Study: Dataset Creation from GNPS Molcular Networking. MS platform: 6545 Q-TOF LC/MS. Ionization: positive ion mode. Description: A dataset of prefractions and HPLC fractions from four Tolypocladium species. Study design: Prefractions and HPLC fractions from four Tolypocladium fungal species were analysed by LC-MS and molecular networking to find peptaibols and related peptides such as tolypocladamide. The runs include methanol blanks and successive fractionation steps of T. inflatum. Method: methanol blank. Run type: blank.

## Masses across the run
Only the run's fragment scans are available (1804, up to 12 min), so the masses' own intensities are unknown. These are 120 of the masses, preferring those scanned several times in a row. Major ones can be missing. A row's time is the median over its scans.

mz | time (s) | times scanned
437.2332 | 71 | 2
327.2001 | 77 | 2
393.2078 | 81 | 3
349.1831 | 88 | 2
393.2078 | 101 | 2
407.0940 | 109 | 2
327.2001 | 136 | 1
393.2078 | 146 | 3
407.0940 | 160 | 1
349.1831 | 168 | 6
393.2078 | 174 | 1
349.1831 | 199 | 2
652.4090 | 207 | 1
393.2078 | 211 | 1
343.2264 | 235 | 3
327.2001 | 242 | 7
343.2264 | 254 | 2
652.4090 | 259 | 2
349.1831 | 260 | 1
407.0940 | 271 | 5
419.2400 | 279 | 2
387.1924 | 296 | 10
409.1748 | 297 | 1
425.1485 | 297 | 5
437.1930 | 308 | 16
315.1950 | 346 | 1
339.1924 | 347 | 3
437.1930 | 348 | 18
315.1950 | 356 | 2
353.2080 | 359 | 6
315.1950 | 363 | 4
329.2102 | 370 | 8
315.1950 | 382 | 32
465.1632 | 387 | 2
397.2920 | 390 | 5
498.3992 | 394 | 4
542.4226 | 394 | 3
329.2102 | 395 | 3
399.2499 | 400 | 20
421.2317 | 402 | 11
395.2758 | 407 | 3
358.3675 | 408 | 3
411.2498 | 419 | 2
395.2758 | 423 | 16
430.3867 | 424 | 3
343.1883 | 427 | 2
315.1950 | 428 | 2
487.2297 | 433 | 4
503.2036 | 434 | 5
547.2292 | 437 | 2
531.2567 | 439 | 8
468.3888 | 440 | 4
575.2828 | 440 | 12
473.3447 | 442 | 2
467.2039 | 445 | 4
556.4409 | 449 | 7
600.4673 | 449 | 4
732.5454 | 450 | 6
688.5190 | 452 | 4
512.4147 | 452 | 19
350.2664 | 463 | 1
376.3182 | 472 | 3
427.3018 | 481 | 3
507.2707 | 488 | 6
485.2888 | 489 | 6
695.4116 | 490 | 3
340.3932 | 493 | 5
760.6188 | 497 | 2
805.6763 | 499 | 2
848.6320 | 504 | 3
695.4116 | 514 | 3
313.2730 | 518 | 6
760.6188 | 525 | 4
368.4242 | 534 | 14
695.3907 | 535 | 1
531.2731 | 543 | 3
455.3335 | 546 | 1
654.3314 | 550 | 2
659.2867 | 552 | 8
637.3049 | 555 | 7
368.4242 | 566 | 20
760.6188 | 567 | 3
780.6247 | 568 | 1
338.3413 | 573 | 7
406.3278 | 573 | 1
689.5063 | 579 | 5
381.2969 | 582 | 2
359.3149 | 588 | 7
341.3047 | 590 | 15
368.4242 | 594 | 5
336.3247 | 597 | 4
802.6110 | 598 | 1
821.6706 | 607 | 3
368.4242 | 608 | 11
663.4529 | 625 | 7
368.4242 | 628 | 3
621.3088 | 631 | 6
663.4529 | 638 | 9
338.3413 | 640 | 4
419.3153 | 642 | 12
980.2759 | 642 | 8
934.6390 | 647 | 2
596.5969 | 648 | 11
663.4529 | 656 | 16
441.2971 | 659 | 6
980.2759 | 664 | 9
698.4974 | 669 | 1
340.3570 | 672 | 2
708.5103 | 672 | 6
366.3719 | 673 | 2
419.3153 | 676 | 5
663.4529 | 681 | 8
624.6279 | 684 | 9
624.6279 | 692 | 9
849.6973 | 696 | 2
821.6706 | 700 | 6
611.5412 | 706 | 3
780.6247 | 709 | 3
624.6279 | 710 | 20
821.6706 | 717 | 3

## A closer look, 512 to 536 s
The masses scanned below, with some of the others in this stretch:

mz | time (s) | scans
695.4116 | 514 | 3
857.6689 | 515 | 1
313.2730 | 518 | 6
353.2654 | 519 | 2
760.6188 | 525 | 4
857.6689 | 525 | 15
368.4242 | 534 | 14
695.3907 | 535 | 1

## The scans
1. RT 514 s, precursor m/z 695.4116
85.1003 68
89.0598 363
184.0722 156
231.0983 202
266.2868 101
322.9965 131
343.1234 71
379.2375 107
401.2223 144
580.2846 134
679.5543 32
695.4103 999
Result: Small ions: 89.0598 C4H9O2+, 85.1003 C6H13+. Often a marker: 89.0598 (polyethylene glycol unit); isomers are possible. No formula scored well. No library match.

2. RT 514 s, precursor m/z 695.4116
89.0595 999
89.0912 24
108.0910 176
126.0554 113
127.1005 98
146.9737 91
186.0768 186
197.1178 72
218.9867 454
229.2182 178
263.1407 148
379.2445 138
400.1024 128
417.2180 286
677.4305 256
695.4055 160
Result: Small ions: 126.0554 C6H8NO2+, 89.0595 C4H9O2+. Often a marker: 89.0595 (polyethylene glycol unit); isomers are possible. No formula scored well. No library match.

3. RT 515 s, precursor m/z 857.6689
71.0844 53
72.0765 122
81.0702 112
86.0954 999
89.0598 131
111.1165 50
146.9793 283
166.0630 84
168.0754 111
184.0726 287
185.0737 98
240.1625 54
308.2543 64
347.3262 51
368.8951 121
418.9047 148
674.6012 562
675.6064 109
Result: The ion is C46H95N2NaO8P+. A better scan would help confirm this.
Peak formulas, by exact mass: 308.2543 C17H35NNaO2+; 111.1165 C8H15+; 86.0954 C5H12N+; 81.0702 C6H9+

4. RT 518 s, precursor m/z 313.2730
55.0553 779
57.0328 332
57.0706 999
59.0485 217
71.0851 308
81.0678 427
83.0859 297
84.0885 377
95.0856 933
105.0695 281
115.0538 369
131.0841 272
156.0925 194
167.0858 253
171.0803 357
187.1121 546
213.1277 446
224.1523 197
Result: Best ion formula, uncertain: C19H37O3+.

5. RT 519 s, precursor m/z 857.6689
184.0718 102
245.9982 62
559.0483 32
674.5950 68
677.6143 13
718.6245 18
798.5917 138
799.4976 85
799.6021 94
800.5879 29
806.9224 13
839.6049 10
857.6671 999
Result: The ion is C46H95N2NaO8P+. A better scan would help confirm this.

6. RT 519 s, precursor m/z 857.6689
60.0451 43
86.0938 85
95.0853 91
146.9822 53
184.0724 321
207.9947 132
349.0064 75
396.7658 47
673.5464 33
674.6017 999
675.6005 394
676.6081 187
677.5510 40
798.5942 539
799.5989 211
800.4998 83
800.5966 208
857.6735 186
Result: The ion is C46H95N2NaO8P+.
Peak formulas, by exact mass: 857.6735 C46H95N2NaO8P+ (precursor); 798.5942 C43H86NNaO8P+ (loss of C3H9N); 146.9822 C2H5NaO4P+; 95.0853 C7H11+; 60.0451 C2H6NO+

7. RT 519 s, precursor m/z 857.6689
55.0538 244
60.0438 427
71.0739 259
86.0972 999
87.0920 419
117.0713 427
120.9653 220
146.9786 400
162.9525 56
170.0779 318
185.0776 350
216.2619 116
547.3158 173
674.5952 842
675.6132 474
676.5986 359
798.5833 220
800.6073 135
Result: The ion is C46H95N2NaO8P+. A better scan would help confirm this.
Peak formulas, by exact mass: 170.0779 C6H13NNaO3+; 87.0920 C4H11N2+; 86.0972 C5H12N+; 60.0438 C2H6NO+; 55.0538 C4H7+

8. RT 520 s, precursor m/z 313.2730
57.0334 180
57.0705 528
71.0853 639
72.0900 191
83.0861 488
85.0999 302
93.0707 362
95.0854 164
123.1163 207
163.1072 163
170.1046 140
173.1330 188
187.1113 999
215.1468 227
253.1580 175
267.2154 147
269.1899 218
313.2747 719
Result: The ion is C19H37O3+.

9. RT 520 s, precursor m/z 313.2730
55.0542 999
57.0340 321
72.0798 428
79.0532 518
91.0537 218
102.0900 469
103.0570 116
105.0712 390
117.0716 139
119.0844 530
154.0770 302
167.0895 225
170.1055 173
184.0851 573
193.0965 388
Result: The ion is C19H37O3+. A better scan would help confirm this.

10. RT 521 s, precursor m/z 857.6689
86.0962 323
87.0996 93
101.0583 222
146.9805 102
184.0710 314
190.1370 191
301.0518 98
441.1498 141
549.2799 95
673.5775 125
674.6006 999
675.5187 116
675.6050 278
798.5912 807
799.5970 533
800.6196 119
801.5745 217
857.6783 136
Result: The ion is C46H95N2NaO8P+.
Peak formulas, by exact mass: 857.6783 C46H95N2NaO8P+ (precursor); 799.5970 C42H85N2NaO8P+ (loss of C4H10); 86.0962 C5H12N+

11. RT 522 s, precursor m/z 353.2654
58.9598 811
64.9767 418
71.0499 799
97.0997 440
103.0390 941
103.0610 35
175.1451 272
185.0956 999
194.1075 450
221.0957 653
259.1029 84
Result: Best ion formula, uncertain: C19H38NaO4+. This ion alone may not settle the call.

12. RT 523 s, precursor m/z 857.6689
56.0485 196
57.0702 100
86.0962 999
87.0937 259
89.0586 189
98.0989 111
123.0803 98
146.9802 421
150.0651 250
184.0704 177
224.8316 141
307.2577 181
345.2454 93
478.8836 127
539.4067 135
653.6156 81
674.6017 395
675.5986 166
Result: The ion is C46H95N2NaO8P+. A better scan would help confirm this.
Peak formulas, by exact mass: 539.4067 C28H60O7P+; 307.2577 C15H35N2O4+; 123.0803 C8H11O+; 86.0962 C5H12N+; 57.0702 C4H9+; 56.0485 C3H6N+

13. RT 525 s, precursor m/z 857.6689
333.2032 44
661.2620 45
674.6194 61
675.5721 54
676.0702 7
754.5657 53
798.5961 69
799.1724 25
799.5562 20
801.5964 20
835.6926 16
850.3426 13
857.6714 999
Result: The ion is C46H95N2NaO8P+. A better scan would help confirm this.

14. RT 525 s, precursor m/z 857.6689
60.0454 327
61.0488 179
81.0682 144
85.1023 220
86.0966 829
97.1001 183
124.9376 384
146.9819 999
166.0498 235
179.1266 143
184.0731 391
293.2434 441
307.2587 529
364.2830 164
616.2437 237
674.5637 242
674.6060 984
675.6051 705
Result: C46H95N2NaO8P+; most likely C46H95N2O8P as [M+Na]+. No structure assigned. A better scan would help confirm this.
Peak formulas, by exact mass: 179.1266 C8H19O4+; 166.0498 C8H8NO3+; 146.9819 C2H5NaO4P+; 97.1001 C7H13+; 86.0966 C5H12N+

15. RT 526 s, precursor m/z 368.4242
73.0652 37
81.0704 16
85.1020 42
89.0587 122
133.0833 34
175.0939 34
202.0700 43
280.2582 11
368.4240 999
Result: Best ion formula, uncertain: C25H54N+.

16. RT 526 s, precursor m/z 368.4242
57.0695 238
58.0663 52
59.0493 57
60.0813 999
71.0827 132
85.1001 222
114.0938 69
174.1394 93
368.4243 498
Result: [M]+ of C25H54N; probably docosyl(trimethyl)azanium, CCCCCCCCCCCCCCCCCCCCCC[N+](C)(C)C or a near isomer.
Peak formulas, by exact mass: 368.4243 C25H54N+ (precursor); 85.1001 C6H13+; 60.0813 C3H10N+; 57.0695 C4H9+

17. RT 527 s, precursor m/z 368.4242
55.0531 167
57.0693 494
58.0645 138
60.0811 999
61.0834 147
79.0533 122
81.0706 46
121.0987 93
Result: [M]+ of C25H54N; probably docosyl(trimethyl)azanium, CCCCCCCCCCCCCCCCCCCCCC[N+](C)(C)C or a near isomer. Class: Organonitrogen compounds.
Peak formulas, by exact mass: 60.0811 C3H10N+; 58.0645 C3H8N+; 57.0693 C4H9+; 55.0531 C4H7+

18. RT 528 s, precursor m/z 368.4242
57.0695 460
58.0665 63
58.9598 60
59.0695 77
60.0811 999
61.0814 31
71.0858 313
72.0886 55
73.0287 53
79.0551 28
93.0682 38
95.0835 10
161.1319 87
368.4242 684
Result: [M]+ of C25H54N; probably docosyl(trimethyl)azanium, CCCCCCCCCCCCCCCCCCCCCC[N+](C)(C)C or a near isomer. Class: Organonitrogen compounds.
Peak formulas, by exact mass: 368.4242 C25H54N+ (precursor); 71.0858 C5H11+; 60.0811 C3H10N+; 57.0695 C4H9+

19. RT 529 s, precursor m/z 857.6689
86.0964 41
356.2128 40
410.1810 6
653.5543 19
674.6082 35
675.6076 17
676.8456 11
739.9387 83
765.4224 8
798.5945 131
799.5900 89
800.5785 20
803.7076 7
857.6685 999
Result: The ion is C46H95N2NaO8P+. A better scan would help confirm this.
Peak formulas, by exact mass: 857.6685 C46H95N2NaO8P+ (precursor); 799.5900 C42H85N2NaO8P+ (loss of C4H10); 798.5945 C43H86NNaO8P+ (loss of C3H9N); 86.0964 C5H12N+

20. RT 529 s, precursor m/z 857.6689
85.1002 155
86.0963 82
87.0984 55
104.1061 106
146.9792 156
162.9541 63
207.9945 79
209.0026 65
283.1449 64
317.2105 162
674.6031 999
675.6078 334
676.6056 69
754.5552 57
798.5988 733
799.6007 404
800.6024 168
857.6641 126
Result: The ion is C46H95N2NaO8P+.
Peak formulas, by exact mass: 857.6641 C46H95N2NaO8P+ (precursor); 798.5988 C43H86NNaO8P+ (loss of C3H9N); 162.9541 C2N2O5P+; 104.1061 C5H14NO+; 86.0963 C5H12N+; 85.1002 C6H13+

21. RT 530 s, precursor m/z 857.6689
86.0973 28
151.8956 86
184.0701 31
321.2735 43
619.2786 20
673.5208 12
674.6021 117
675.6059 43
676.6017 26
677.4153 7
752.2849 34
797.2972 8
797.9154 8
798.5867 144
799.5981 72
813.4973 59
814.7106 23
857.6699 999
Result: The ion is C46H95N2NaO8P+.

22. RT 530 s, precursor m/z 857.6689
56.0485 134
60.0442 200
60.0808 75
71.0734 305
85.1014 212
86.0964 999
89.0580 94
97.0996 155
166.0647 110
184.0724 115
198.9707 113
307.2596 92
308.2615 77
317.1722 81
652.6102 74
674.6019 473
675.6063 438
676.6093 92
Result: The ion is C46H95N2NaO8P+. A better scan would help confirm this.
Peak formulas, by exact mass: 166.0647 C12H8N+; 86.0964 C5H12N+; 85.1014 C6H13+; 60.0808 C3H10N+; 60.0442 C2H6NO+; 56.0485 C3H6N+

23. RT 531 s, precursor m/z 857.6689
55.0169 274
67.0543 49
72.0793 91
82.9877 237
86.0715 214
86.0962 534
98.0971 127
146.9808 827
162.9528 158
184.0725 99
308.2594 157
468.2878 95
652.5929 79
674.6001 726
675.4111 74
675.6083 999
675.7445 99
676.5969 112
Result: The ion is C46H95N2NaO8P+. A better scan would help confirm this.
Peak formulas, by exact mass: 308.2594 C19H34NO2+; 162.9528 C2N2O5P+; 98.0971 C6H12N+; 86.0962 C5H12N+; 67.0543 C5H7+; 55.0169 C3H3O+

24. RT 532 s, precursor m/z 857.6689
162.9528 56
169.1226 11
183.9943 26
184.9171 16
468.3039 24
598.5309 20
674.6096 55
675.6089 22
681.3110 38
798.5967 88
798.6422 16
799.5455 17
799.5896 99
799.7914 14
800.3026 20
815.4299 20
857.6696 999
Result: The ion is C46H95N2NaO8P+. A better scan would help confirm this.
Peak formulas, by exact mass: 857.6696 C46H95N2NaO8P+ (precursor); 799.5896 C42H85N2NaO8P+ (loss of C4H10); 798.5967 C43H86NNaO8P+ (loss of C3H9N); 674.6096 C43H80NO4+; 169.1226 C10H17O2+; 162.9528 C2N2O5P+

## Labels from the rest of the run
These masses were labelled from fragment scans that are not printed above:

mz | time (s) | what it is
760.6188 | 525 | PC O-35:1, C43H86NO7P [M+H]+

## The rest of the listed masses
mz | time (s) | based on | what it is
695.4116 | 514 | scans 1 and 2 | unknown
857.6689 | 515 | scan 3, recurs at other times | probably C46H95N2NaO8P+ (perhaps background, or a peak's tail)
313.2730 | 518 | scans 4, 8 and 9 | tentatively C19H37O3+
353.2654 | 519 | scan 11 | tentatively C19H38NaO4+
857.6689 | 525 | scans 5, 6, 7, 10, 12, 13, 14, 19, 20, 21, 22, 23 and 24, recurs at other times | probably C46H95N2O8P [M+Na]+ (perhaps background, or a peak's tail)
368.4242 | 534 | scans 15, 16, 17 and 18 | likely docosyl(trimethyl)azanium or an isomer, C25H54N [M]+, usually a lab contaminant
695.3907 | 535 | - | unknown